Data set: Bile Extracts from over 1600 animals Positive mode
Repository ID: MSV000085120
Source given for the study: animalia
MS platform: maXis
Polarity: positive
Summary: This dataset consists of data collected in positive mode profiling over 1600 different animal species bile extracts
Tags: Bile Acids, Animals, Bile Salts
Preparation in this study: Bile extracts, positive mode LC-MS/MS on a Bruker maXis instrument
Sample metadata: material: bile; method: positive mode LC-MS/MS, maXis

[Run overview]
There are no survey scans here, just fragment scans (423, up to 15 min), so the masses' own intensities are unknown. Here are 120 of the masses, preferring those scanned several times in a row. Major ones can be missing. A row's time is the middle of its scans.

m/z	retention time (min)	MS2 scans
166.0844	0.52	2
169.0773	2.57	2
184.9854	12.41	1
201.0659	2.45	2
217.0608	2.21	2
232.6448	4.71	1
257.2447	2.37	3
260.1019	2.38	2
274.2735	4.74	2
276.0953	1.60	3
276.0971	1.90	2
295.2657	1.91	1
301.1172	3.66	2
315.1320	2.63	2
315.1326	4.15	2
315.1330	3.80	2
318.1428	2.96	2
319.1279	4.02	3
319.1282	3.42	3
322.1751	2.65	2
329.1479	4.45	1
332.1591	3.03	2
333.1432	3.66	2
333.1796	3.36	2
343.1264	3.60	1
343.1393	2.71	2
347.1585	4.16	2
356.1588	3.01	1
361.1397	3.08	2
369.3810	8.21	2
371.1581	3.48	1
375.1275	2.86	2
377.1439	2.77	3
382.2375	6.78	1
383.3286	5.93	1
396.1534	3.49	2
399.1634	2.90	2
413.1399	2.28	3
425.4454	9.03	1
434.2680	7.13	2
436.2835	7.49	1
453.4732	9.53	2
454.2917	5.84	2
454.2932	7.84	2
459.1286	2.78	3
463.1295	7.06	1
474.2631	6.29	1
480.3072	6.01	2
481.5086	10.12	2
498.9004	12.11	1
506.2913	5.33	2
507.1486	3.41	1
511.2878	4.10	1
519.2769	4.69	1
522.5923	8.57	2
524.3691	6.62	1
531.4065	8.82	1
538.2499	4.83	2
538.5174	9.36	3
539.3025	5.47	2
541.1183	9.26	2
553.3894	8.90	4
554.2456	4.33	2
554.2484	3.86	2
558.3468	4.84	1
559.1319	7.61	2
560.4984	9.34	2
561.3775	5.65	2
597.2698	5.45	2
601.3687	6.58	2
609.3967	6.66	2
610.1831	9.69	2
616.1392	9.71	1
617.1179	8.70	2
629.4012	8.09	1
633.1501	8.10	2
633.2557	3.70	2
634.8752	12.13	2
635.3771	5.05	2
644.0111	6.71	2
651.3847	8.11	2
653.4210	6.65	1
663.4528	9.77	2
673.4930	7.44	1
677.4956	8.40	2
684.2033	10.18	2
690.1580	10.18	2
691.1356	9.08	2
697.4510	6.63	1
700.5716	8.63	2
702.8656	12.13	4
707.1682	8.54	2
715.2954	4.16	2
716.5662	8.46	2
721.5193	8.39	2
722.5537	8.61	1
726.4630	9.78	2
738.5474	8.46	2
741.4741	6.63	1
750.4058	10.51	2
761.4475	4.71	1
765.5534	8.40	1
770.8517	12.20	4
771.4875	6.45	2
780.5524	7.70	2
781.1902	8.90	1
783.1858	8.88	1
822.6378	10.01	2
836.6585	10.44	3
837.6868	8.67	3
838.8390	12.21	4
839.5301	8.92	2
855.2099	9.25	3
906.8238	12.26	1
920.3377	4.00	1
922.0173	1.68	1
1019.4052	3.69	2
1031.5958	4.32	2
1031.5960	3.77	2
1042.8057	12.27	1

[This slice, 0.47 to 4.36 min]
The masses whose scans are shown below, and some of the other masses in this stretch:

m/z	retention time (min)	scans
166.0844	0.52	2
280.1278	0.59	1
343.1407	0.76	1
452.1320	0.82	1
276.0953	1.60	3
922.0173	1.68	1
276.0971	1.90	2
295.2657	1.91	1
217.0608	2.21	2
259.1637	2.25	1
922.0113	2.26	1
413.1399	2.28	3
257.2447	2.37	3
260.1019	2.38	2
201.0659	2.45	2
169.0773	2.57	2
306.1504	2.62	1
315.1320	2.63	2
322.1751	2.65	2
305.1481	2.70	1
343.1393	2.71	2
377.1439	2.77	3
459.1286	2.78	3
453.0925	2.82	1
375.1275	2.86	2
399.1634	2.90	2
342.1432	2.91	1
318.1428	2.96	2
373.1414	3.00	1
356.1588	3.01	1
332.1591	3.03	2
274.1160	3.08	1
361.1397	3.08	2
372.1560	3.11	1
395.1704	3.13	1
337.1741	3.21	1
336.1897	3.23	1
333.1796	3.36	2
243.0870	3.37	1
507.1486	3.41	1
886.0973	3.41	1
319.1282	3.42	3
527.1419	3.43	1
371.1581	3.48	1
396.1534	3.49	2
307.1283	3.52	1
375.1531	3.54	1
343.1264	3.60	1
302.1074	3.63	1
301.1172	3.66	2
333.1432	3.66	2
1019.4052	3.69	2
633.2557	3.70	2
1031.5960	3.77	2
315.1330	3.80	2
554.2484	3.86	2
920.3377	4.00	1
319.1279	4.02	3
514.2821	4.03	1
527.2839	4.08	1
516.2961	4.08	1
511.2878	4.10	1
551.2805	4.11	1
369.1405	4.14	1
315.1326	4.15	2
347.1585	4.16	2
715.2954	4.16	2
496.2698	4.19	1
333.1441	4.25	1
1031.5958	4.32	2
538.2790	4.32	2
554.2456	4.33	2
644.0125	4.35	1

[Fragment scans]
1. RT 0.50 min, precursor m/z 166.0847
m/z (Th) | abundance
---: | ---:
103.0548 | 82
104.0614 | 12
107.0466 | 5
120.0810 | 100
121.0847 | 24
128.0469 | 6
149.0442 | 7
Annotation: Likely formula C9H11NO2 ([M+H]+, ion C9H12NO2+). A better scan would help confirm this. (p = 0.77).
Annotated peaks: 120.0810 = C8H10N+ (loss of CH2O2) | 104.0614 = C8H8+• | 103.0548 = C8H7+ (loss of CH5NO2)

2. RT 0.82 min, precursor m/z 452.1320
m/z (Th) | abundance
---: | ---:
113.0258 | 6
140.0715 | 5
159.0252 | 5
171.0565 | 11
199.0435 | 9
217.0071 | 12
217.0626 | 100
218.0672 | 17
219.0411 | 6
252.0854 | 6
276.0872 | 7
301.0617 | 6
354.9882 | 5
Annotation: Tentative formulas, best first: C16H26N3O10S+ 0.09. Low-mass fragments fit 140.0715 C7H10NO2+.

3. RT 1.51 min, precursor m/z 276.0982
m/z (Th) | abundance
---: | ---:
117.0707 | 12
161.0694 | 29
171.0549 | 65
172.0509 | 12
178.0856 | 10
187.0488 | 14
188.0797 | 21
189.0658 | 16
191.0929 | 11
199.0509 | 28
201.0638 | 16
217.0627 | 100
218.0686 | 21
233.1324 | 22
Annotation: Likely formula C13H13N3O4 ([M+H]+, ion C13H14N3O4+).

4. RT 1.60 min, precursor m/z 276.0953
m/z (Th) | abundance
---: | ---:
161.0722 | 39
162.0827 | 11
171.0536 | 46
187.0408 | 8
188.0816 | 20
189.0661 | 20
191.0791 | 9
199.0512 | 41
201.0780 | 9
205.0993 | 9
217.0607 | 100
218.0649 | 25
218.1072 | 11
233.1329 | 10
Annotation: Likely formula C13H13N3O4 ([M+H]+, ion C13H14N3O4+). (p = 0.93). Class: Carboxylic acids and derivatives.
Ranked candidates for C13H13N3O4 [M+H]+: 7% CC(=O)NC(Cc1nc2ccccc2[nH]c1=O)C(=O)O (in silico) | 3% CC(=O)NC(Cc1c[nH]c2c1C=CC(=N)C2=O)C(=O)O (in silico) | 90% none of these
Annotated peaks: 217.0607 = C11H9N2O3+ (loss of C2H5NO) | 199.0512 = C11H7N2O2+ (loss of C2H7NO2) | 189.0661 = C10H9N2O2+ (loss of C3H5NO2) | 188.0816 = C10H10N3O+ (loss of C3H4O3) | 171.0536 = C7H9NO4+•

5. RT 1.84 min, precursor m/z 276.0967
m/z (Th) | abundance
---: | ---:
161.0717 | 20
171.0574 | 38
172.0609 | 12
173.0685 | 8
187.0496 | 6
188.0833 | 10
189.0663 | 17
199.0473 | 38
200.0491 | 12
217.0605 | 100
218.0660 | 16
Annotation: Likely formula C13H13N3O4 ([M+H]+, ion C13H14N3O4+). (p = 0.96). Class: Carboxylic acids and derivatives.
Ranked candidates for C13H13N3O4 [M+H]+: 7% CC(=O)NC(Cc1nc2ccccc2[nH]c1=O)C(=O)O (in silico) | 3% CC(=O)NC(Cc1c[nH]c2c1C=CC(=N)C2=O)C(=O)O (in silico) | 90% none of these
Annotated peaks: 217.0605 = C11H9N2O3+ (loss of C2H5NO) | 189.0663 = C10H9N2O2+ (loss of C3H5NO2) | 187.0496 = C10H7N2O2+ (loss of C3H7NO2) | 161.0717 = C9H9N2O+

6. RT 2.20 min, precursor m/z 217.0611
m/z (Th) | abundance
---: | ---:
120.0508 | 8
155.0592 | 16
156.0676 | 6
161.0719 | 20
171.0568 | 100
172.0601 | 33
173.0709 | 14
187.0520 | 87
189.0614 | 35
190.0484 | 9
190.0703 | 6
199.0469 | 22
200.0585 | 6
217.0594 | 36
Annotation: Neutral losses: CH2O to 187.0520, CO2 to 173.0709, CH2O2 to 171.0568.

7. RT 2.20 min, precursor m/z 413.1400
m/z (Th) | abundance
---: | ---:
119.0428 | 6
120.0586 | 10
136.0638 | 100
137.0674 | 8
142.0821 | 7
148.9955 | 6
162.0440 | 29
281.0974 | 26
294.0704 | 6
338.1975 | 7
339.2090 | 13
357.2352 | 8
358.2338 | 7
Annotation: [M+H]+ of C15H20N6O8; best candidate, uncertain: N6-Threonylcarbamoyladenosine, CC(O)C(NC(=O)Nc1ncnc2c1ncn2C1OC(CO)C(O)C1O)C(=O)O. (p = 0.64). Class: Purine nucleosides. A better scan would help confirm this.
Ranked candidates for C15H20N6O8 [M+H]+: 64% N6-Threonylcarbamoyladenosine, CC(O)C(NC(=O)Nc1ncnc2c1ncn2C1OC(CO)C(O)C1O)C(=O)O | 36% none of these
Annotated peaks: 281.0974 = C9H17N2O8+ | 136.0638 = C7H8N2O+•

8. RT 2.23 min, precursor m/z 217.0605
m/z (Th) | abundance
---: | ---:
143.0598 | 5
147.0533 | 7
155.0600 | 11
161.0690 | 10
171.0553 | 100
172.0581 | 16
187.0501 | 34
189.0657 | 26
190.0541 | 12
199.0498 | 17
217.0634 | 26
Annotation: Best ion formula, uncertain: C11H9N2O3+. (p = 0.73).
Annotated peaks: 217.0634 = C11H9N2O3+ precursor | 199.0498 = C11H7N2O2+ (loss of H2O) | 189.0657 = C10H9N2O2+ (loss of CO) | 187.0501 = C10H7N2O2+ (loss of CH2O) | 171.0553 = C10H7N2O+ (loss of CH2O2) | 155.0600 = C10H7N2+ (loss of CH2O3) | 143.0598 = C9H7N2+ (loss of C2H2O3)

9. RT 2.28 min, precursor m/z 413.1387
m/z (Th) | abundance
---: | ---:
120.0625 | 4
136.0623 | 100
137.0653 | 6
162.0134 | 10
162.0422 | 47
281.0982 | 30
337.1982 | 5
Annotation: [M+H]+ of C15H20N6O8, probably N6-Threonylcarbamoyladenosine, CC(O)C(NC(=O)Nc1ncnc2c1ncn2C1OC(CO)C(O)C1O)C(=O)O. (p = 0.74). Class: Purine nucleosides.
Ranked candidates for C15H20N6O8 [M+H]+: 74% N6-Threonylcarbamoyladenosine, CC(O)C(NC(=O)Nc1ncnc2c1ncn2C1OC(CO)C(O)C1O)C(=O)O | 26% none of these
Annotated peaks: 162.0422 = C8H6N2O2+• | 136.0623 = C5H6N5+ protonated adenine

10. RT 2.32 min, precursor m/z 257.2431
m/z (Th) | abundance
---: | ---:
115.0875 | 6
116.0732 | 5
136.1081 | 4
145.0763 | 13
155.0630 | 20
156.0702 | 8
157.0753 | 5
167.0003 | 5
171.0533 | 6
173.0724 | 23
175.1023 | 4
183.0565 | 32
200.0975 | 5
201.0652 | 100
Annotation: Unassigned.

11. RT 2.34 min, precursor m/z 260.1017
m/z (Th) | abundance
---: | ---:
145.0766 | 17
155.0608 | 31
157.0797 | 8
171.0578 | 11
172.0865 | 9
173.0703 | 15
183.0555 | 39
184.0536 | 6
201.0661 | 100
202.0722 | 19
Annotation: Likely formula C13H13N3O3 ([M+H]+, ion C13H14N3O3+). (p = 0.98). Class: Carboxylic acids and derivatives.
Ranked candidates for C13H13N3O3 [M+H]+: 9% 2-acetamido-3-quinoxalin-2-ylpropanoic acid, CC(=O)NC(Cc1cnc2ccccc2n1)C(=O)O | 4% CC(=O)NC(Cc1ncnc2ccccc12)C(=O)O (in silico) | 87% none of these
Annotated peaks: 201.0661 = C11H9N2O2+ (loss of C2H5NO) | 183.0555 = C11H7N2O+ (loss of C2H7NO2) | 173.0703 = C10H9N2O+ (loss of C3H5NO2) | 172.0865 = C10H10N3+ (loss of C3H4O3) | 155.0608 = C10H7N2+ | 145.0766 = C9H9N2+

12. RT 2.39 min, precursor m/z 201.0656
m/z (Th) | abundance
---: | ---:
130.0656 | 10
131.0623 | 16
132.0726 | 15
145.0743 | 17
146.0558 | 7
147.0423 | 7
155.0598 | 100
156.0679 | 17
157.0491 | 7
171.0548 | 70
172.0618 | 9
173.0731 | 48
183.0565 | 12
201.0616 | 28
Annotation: Best ion formula, uncertain: C11H9N2O2+. Another ion of the same compound would help confirm this. (p = 0.56).
Annotated peaks: 183.0565 = C11H7N2O+ (loss of H2O) | 171.0548 = C10H7N2O+ (loss of CH2O) | 156.0679 = C10H8N2+• | 155.0598 = C10H7N2+ (loss of CH2O2) | 130.0656 = C9H8N+ (loss of C2HNO2)

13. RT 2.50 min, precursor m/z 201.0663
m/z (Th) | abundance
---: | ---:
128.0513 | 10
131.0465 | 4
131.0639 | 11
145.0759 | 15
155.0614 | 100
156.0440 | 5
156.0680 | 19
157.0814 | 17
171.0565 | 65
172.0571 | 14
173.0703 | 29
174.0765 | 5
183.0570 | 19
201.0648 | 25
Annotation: Best ion formula, uncertain: C11H9N2O2+. The call may need more than this one scan. (p = 0.83).
Annotated peaks: 201.0648 = C11H9N2O2+ precursor | 173.0703 = C10H9N2O+ (loss of CO) | 156.0680 = C10H8N2+• | 156.0440 = C10H6NO+ (loss of CH3NO) | 155.0614 = C10H7N2+ (loss of CH2O2) | 145.0759 = C9H9N2+ (loss of C2O2)

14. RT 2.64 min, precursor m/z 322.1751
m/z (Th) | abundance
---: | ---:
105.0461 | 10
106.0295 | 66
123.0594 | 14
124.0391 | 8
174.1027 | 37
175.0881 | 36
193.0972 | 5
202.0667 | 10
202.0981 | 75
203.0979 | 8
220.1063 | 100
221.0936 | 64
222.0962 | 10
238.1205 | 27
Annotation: Likely formula C16H23N3O4 ([M+H]+, ion C16H24N3O4+). (p = 0.94). Class: Carboxylic acids and derivatives.
Annotated peaks: 238.1205 = C13H18O4+• | 221.0936 = C11H13N2O3+ | 202.0981 = C11H12N3O+ | 193.0972 = C10H13N2O2+ | 174.1027 = C10H12N3+ | 124.0391 = C6H6NO2+ | 106.0295 = C6H4NO+

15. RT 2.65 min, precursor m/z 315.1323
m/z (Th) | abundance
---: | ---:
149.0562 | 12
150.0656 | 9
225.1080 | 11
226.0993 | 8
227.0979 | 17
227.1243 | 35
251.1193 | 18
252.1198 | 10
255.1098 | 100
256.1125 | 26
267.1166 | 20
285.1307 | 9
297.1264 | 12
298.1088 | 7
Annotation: Best ion formula, uncertain: C17H19N2O4+. A better scan would help confirm this. Much of the strong signal is not assigned to this ion.

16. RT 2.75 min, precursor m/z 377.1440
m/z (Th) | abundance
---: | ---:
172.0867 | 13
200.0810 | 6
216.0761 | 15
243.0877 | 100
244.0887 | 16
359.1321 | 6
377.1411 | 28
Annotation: Best structure, with high confidence: Riboflavin, Cc1cc2nc3c(=O)[nH]c(=O)nc-3n(CC(O)C(O)C(O)CO)c2cc1C (C17H20N4O6, [M+H]+). (p = 0.93). Class: Pteridines and derivatives.
Ranked candidates for C17H20N4O6 [M+H]+: 93% Riboflavin, Cc1cc2nc3c(=O)[nH]c(=O)nc-3n(CC(O)C(O)C(O)CO)c2cc1C | 7% none of these
Annotated peaks: 216.0761 = C11H10N3O2+ | 200.0810 = C11H10N3O+ | 172.0867 = C10H10N3+

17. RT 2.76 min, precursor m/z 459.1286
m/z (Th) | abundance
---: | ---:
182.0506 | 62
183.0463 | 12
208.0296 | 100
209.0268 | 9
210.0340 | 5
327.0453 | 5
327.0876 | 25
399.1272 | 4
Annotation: [M+H]+ of C16H22N6O8S, probably CSc1nc(NC(=O)NC(C(=O)O)C(C)O)c2ncn(C3OC(CO)C(O)C3O)c2n1. (p = 0.72). Class: Purine nucleosides.
Ranked candidates for C16H22N6O8S [M+H]+: 72% CSc1nc(NC(=O)NC(C(=O)O)C(C)O)c2ncn(C3OC(CO)C(O)C3O)c2n1 | 28% none of these
Annotated peaks: 327.0876 = C11H15N6O4S+ from *n1cnc2c(NC(=O)NC(C(=O)O)C(C)O)nc(SC)nc21 | 208.0296 = C7H6N5OS+

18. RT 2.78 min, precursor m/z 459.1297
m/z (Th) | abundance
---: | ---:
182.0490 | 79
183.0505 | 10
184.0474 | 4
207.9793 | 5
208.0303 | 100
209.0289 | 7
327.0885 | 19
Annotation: [M+H]+ of C16H22N6O8S, probably CSc1nc(NC(=O)NC(C(=O)O)C(C)O)c2ncn(C3OC(CO)C(O)C3O)c2n1. (p = 0.73). Class: Purine nucleosides.
Ranked candidates for C16H22N6O8S [M+H]+: 73% CSc1nc(NC(=O)NC(C(=O)O)C(C)O)c2ncn(C3OC(CO)C(O)C3O)c2n1 | 27% none of these
Annotated peaks: 209.0289 = C6H9O8+ | 184.0474 = C5H6N5O3+

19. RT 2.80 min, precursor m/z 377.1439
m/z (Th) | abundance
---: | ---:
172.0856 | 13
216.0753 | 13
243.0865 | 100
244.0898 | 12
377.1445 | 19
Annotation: Tentative: Riboflavin (C17H20N4O6, [M+H]+), Cc1cc2nc3c(=O)[nH]c(=O)nc-3n(CC(O)C(O)C(O)CO)c2cc1C, or a close isomer. Compound class: Organoheterocyclic compounds > Pteridines and derivatives.
Annotated peaks: 377.1445 = C17H21N4O6+ precursor | 216.0753 = C8H12N2O5+•

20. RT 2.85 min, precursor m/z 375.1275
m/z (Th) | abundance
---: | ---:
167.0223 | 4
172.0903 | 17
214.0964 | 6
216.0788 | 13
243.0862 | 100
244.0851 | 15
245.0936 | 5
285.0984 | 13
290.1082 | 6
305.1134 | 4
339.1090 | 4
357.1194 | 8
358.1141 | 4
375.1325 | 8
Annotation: Likely formula C17H18N4O6 ([M+H]+, ion C17H19N4O6+). (p = 0.93). Class: Pteridines and derivatives.
Ranked candidates for C17H18N4O6 [M+H]+: 27% Cc1cc2nc3c(=O)[nH]c(=O)nc-3n(CC(O)C(O)C(=O)CO)c2cc1C | 6% Cc1cc2nc3c(=O)[nH]c(=O)nc-3n(CC3OC(O)C(O)C3O)c2cc1C | 67% none of these
Annotated peaks: 375.1325 = C17H19N4O6+ precursor | 357.1194 = C17H17N4O5+ (loss of H2O) | 339.1090 = C17H15N4O4+ (loss of 2 H2O) | 305.1134 = C15H17N2O5+ (loss of C2H2N2O) | 285.0984 = C14H13N4O3+ (loss of C3H6O3) | 244.0851 = C13H12N2O3+• | 216.0788 = C13H12O3+• | 214.0964 = C12H12N3O+

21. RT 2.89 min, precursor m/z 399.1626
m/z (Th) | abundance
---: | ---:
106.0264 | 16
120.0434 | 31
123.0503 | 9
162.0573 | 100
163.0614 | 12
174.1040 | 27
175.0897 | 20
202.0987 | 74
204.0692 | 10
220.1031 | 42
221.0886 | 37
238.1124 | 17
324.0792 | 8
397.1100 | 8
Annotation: Likely formula C20H22N4O5 ([M+H]+, ion C20H23N4O5+). (p = 0.87).
Annotated peaks: 221.0886 = C6H13N4O5+ | 204.0692 = C14H8N2+• | 174.1040 = C12H14O+• | 120.0434 = C5H4N4+•

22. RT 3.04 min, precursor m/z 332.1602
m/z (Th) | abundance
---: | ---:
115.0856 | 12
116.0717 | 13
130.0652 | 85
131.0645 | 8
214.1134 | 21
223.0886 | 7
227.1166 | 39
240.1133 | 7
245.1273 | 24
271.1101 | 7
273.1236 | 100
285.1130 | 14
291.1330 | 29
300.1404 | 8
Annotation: Tentative formulas, best first: C17H22N3O4+ 0.54. Top candidate: [M+H]+ of C17H21N3O4. If C17H22N3O4+: assigned ions: 291.1330 C15H19N2O4+, 273.1236 C15H17N2O3+, 245.1273 C14H17N2O2+, 240.1133 C14H14N3O+, 227.1166 C14H15N2O+, 130.0652 C9H8N+, 116.0717 C5H10NO2+, 115.0856 C5H11N2O+.

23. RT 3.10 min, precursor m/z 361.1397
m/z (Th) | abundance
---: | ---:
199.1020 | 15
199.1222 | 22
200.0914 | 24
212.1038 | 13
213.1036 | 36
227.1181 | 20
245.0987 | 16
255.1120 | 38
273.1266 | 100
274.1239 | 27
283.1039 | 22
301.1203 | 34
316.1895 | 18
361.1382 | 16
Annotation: Likely formula C18H20N2O6 ([M+H]+, ion C18H21N2O6+). A better scan would help confirm this. (p = 0.75).
Annotated peaks: 361.1382 = C18H21N2O6+ precursor | 301.1203 = C16H17N2O4+ (loss of C2H4O2) | 283.1039 = C13H17NO6+• | 255.1120 = C15H15N2O2+ | 227.1181 = C14H15N2O+ | 213.1036 = C13H13N2O+ | 212.1038 = C11H16O4+• | 200.0914 = C9H14NO4+ | 199.1222 = C13H15N2+

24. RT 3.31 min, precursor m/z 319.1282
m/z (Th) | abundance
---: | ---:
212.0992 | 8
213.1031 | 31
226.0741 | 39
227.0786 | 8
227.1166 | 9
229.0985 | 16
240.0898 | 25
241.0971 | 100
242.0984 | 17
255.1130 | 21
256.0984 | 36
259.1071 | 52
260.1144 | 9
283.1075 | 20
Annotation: Likely formula C16H18N2O5 ([M+H]+, ion C16H19N2O5+). (p = 0.92).
Ranked candidates for C16H18N2O5 [M+H]+: 9% C=CC1=C(C)C(O)(C=C2NC(=O)C(CCC(=O)O)=C2C)NC1=O | 8% C=CC1=C(C)C(=O)NC1(O)C=C1NC(=O)C(CCC(=O)O)=C1C | 5% C=CC1=C(C)C(=O)NC1=CC1(O)NC(=O)C(CCC(=O)O)=C1C | 78% none of these
Annotated peaks: 283.1075 = C16H15N2O3+ (loss of 2 H2O) | 259.1071 = C14H15N2O3+ (loss of C2H4O2) | 256.0984 = C15H14NO3+ (loss of CH5NO2) | 255.1130 = C15H15N2O2+ (loss of CH2O2 + H2O) | 241.0971 = C14H13N2O2+ (loss of C2H6O3) | 240.0898 = C14H12N2O2+• | 229.0985 = C13H13N2O2+ (loss of C3H6O3) | 227.1166 = C14H15N2O+ (loss of C2H4O4) | 226.0741 = C13H10N2O2+• | 213.1031 = C13H13N2O+

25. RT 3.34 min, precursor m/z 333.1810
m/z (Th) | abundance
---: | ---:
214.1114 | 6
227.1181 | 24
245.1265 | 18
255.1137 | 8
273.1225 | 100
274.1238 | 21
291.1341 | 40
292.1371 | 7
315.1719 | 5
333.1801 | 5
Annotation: Likely formula C18H24N2O4 ([M+H]+, ion C18H25N2O4+). (p = 0.97).
Annotated peaks: 333.1801 = C18H25N2O4+ precursor | 315.1719 = C18H23N2O3+ (loss of H2O) | 291.1341 = C15H19N2O4+ (loss of C3H6) | 273.1225 = C15H17N2O3+ (loss of C3H8O) | 255.1137 = C15H15N2O2+ | 227.1181 = C14H15N2O+

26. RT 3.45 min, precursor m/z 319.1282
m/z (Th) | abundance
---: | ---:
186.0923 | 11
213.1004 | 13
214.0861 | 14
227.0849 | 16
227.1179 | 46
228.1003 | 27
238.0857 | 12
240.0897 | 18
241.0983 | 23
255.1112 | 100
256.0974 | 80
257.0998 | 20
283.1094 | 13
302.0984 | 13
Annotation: Likely formula C16H18N2O5 ([M+H]+, ion C16H19N2O5+). (p = 0.91).
Annotated peaks: 283.1094 = C16H15N2O3+ (loss of 2 H2O) | 256.0974 = C15H14NO3+ (loss of CH5NO2) | 255.1112 = C12H17NO5+• | 241.0983 = C14H13N2O2+ (loss of C2H6O3) | 240.0897 = C14H12N2O2+• | 238.0857 = C15H12NO2+ | 228.1003 = C11H16O5+• | 227.1179 = C14H15N2O+ (loss of C2H4O4) | 214.0861 = C13H12NO2+ | 213.1004 = C10H15NO4+• | 186.0923 = C12H12NO+

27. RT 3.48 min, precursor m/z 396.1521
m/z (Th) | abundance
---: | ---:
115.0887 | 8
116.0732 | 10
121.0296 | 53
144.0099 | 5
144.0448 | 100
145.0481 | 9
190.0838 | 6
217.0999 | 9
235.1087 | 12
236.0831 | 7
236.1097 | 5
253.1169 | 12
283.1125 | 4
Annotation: Best ion formula, uncertain: C19H21F3N3O3+. (p = 0.66).
Annotated peaks: 253.1169 = C10H16F3N2O2+ | 235.1087 = C12H15N2O3+ | 217.0999 = C17H13+ | 190.0838 = C9H11F3N+ | 144.0099 = C5H3FNO3+ | 121.0296 = C4H6FO3+

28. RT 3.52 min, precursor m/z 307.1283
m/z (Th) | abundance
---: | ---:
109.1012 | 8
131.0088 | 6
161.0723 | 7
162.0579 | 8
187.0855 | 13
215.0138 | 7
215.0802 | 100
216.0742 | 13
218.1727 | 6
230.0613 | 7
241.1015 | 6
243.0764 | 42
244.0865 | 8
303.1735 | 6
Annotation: Best ion formula, uncertain: C15H19N2O5+. (p = 0.66).
Annotated peaks: 243.0764 = C13H11N2O3+ | 216.0742 = C8H12N2O5+• | 215.0802 = C12H11N2O2+ (loss of C3H8O3) | 187.0855 = C11H11N2O+ | 131.0088 = C3H3N2O4+ | 109.1012 = C8H13+

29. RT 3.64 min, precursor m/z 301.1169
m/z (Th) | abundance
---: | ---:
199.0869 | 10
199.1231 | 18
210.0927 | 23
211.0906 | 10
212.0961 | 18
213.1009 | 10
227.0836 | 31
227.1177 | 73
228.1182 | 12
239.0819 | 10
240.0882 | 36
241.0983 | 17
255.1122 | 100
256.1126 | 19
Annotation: Likely formula C16H16N2O4 ([M+H]+, ion C16H17N2O4+). (p = 0.82).
Annotated peaks: 255.1122 = C15H15N2O2+ (loss of CH2O2) | 241.0983 = C14H13N2O2+ (loss of C2H4O2) | 240.0882 = C14H12N2O2+• | 239.0819 = C14H11N2O2+ (loss of C2H6O2) | 227.1177 = C14H15N2O+ (loss of C2H2O3) | 210.0927 = C14H12NO+ (loss of C2H5NO3) | 199.1231 = C13H15N2+ | 199.0869 = C12H11N2O+

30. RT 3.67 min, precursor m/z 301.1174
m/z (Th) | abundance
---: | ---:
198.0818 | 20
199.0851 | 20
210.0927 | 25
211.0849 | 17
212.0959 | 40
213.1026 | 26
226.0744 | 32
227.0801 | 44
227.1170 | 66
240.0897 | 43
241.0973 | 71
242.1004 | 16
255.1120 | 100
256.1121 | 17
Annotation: Ion formula C16H17N2O4+; adduct and structure open. (p = 1.00).
Annotated peaks: 255.1120 = C15H15N2O2+ (loss of CH2O2) | 241.0973 = C14H13N2O2+ (loss of C2H4O2) | 240.0897 = C14H12N2O2+• | 227.1170 = C14H15N2O+ (loss of C2H2O3) | 226.0744 = C13H10N2O2+• | 213.1026 = C13H13N2O+ (loss of C3H4O3) | 212.0959 = C13H12N2O+• | 211.0849 = C10H13NO4+• | 210.0927 = C14H12NO+ (loss of C2H5NO3) | 199.0851 = C9H13NO4+•

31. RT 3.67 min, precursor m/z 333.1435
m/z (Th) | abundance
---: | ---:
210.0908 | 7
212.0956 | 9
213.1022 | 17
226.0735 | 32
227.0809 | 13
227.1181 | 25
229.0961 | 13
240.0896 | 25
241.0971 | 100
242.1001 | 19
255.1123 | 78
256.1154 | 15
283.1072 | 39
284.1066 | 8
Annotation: Likely formula C17H20N2O5 ([M+H]+, ion C17H21N2O5+). (p = 0.94).
Annotated peaks: 283.1072 = C16H15N2O3+ | 255.1123 = C15H15N2O2+ (loss of C2H6O3) | 241.0971 = C14H13N2O2+ (loss of C3H8O3) | 240.0896 = C14H12N2O2+• | 229.0961 = C13H13N2O2+ | 227.1181 = C14H15N2O+ | 227.0809 = C13H11N2O2+ | 226.0735 = C13H10N2O2+• | 213.1022 = C13H13N2O+ | 210.0908 = C14H12NO+

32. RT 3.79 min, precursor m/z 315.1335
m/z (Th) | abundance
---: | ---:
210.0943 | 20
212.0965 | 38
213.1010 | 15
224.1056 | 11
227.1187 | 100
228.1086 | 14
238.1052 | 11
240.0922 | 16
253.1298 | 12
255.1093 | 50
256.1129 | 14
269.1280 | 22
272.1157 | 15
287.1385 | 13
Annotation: Likely formula C17H18N2O4 ([M+H]+, ion C17H19N2O4+). (p = 0.90).
Ranked candidates for C17H18N2O4 [M+H]+: 18% C=CC1=C(C)C(=O)NC1=Cc1[nH]c(C=O)c(CCC(=O)O)c1C | 9% C=CC1=C(C)C(=Cc2[nH]c(C=O)c(CCC(=O)O)c2C)NC1=O | 73% none of these
Annotated peaks: 287.1385 = C16H19N2O3+ (loss of CO) | 272.1157 = C15H16N2O3+• | 269.1280 = C16H17N2O2+ (loss of CH2O2) | 227.1187 = C14H15N2O+ (loss of C3H4O3) | 224.1056 = C12H16O4+•

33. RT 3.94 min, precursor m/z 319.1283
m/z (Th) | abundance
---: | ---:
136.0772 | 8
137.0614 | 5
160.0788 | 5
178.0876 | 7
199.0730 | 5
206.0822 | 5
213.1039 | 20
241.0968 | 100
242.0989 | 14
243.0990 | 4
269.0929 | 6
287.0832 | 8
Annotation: Likely formula C16H18N2O5 ([M+H]+, ion C16H19N2O5+). A better scan would help confirm this. (p = 0.73).
Annotated peaks: 269.0929 = C15H13N2O3+ | 241.0968 = C14H13N2O2+ (loss of C2H6O3) | 206.0822 = C11H12NO3+

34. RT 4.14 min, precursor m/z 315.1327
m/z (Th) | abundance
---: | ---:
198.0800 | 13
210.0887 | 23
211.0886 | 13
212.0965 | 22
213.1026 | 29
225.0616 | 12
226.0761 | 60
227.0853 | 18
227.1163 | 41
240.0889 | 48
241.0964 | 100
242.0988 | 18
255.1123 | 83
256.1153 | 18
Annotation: Likely formula C17H18N2O4 ([M+H]+, ion C17H19N2O4+). (p = 0.92).
Annotated peaks: 255.1123 = C15H15N2O2+ (loss of C2H4O2) | 241.0964 = C14H13N2O2+ (loss of C3H6O2) | 240.0889 = C14H12N2O2+• | 213.1026 = C13H13N2O+ | 210.0887 = C11H14O4+• | 198.0800 = C12H10N2O+•

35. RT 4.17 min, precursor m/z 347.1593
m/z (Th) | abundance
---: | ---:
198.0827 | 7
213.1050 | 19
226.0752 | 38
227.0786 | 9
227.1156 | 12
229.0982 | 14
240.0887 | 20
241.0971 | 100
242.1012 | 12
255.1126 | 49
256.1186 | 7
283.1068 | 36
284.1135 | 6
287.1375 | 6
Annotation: Likely formula C18H22N2O5 ([M+H]+, ion C18H23N2O5+). (p = 0.94).
Annotated peaks: 287.1375 = C16H19N2O3+ (loss of C2H4O2) | 283.1068 = C16H15N2O3+ | 255.1126 = C15H15N2O2+ (loss of C3H8O3) | 241.0971 = C14H13N2O2+ | 240.0887 = C14H12N2O2+• | 229.0982 = C13H13N2O2+ | 227.1156 = C11H17NO4+• | 226.0752 = C13H10N2O2+•

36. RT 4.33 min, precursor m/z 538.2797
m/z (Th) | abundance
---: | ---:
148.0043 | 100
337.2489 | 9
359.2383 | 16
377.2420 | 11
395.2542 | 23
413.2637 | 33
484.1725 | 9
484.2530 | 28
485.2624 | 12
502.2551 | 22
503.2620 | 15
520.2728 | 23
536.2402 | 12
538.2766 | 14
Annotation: Likely formula C26H45NO7S ([M+Na]+, ion C26H45NNaO7S+). (p = 0.98). Class: Steroids and steroid derivatives.
Ranked candidates for C26H45NO7S [M+Na]+: 8% CC(CCC(=O)NCCS(=O)(=O)O)C1CCC2C3(O)CCC4CC(O)CCC4(C)C3CC(O)C12C | 6% CC(CCC(=O)NCCS(=O)(=O)O)C1CCC2C3C(O)CC4CC(O)CCC4(C)C3(O)CCC12C | 5% Taurocholic acid, CC(CCC(=O)NCCS(=O)(=O)O)C1CCC2C3C(O)CC4CC(O)CCC4(C)C3CC(O)C12C | 81% none of these
Annotated peaks: 538.2766 = C26H45NNaO7S+ precursor | 520.2728 = C26H43NNaO6S+ (loss of H2O) | 337.2489 = C22H34NaO+ | 148.0043 = C2H7NNaO3S+

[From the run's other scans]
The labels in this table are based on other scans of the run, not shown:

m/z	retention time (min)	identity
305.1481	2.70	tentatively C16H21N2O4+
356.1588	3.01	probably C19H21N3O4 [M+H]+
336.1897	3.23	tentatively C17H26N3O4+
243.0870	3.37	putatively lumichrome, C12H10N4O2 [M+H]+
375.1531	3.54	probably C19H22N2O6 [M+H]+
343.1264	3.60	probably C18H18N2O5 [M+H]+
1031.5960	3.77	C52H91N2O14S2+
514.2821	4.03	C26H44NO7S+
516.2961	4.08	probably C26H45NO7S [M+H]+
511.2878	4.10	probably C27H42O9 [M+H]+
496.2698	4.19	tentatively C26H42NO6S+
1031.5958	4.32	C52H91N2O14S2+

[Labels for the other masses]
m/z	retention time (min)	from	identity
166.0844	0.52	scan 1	probably C9H11NO2 [M+H]+
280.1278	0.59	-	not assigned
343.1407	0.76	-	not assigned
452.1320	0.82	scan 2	not assigned
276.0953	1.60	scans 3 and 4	probably C13H13N3O4 [M+H]+
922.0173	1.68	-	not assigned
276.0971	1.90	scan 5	probably C13H13N3O4 [M+H]+
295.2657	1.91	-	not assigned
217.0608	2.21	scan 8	tentatively C11H9N2O3+
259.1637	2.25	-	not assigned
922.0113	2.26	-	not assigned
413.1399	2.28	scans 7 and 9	likely N6-Threonylcarbamoyladenosine, C15H20N6O8 [M+H]+
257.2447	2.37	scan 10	not assigned
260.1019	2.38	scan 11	probably C13H13N3O3 [M+H]+
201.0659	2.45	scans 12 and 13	tentatively C11H9N2O2+
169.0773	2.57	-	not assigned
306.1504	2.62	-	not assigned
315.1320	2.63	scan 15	tentatively C17H19N2O4+ (the spectrum may be mixed)
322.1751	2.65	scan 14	probably C16H23N3O4 [M+H]+
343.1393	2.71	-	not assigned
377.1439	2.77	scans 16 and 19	Riboflavin, C17H20N4O6 [M+H]+
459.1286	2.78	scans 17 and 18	likely CSc1nc(NC(=O)NC(C(=O)O)C(C)O)c2ncn(C3OC(CO)C(O)C3O)c2n1, C16H22N6O8S [M+H]+
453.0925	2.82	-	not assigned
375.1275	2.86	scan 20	probably C17H18N4O6 [M+H]+
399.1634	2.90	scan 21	probably C20H22N4O5 [M+H]+
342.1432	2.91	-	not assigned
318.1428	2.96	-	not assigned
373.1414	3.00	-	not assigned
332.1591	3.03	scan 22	not assigned
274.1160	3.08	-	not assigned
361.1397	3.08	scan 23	probably C18H20N2O6 [M+H]+
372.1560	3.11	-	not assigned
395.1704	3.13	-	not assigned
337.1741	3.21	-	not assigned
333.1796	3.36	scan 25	probably C18H24N2O4 [M+H]+
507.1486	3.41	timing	probably [2M+Na]+ of the molecule that gives 243.0870 (putatively lumichrome)
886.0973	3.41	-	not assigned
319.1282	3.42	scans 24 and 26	probably C16H18N2O5 [M+H]+
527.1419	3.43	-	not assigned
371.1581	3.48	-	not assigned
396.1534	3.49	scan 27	tentatively C19H21F3N3O3+
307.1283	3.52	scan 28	tentatively C15H19N2O5+
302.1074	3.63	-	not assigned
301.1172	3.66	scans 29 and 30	probably C16H16N2O4 [M+H]+
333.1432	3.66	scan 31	probably C17H20N2O5 [M+H]+
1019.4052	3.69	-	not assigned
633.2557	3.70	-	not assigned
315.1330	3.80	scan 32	probably C17H18N2O4 [M+H]+
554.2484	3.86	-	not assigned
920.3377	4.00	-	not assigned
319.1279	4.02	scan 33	probably C16H18N2O5 [M+H]+
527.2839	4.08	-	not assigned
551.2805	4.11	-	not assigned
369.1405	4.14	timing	probably [M+Na]+ of the molecule that gives 347.1585 (C18H22N2O5)
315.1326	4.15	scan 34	probably C17H18N2O4 [M+H]+
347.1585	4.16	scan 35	probably C18H22N2O5 [M+H]+
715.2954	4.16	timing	probably [2M+Na]+ of the molecule that gives 347.1585 (C18H22N2O5)
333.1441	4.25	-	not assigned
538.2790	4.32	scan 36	probably C26H45NO7S [M+Na]+
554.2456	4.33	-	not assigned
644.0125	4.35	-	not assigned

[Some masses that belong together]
- At 3.37 min, 2 masses probably come from one molecule, putatively lumichrome (C12H10N4O2): 243.0870 [M+H]+ and 507.1486 [2M+Na]+.
- At 4.16 min, 3 masses probably come from one molecule, C18H22N2O5: 347.1585 [M+H]+, 369.1405 [M+Na]+ and 715.2954 [2M+Na]+.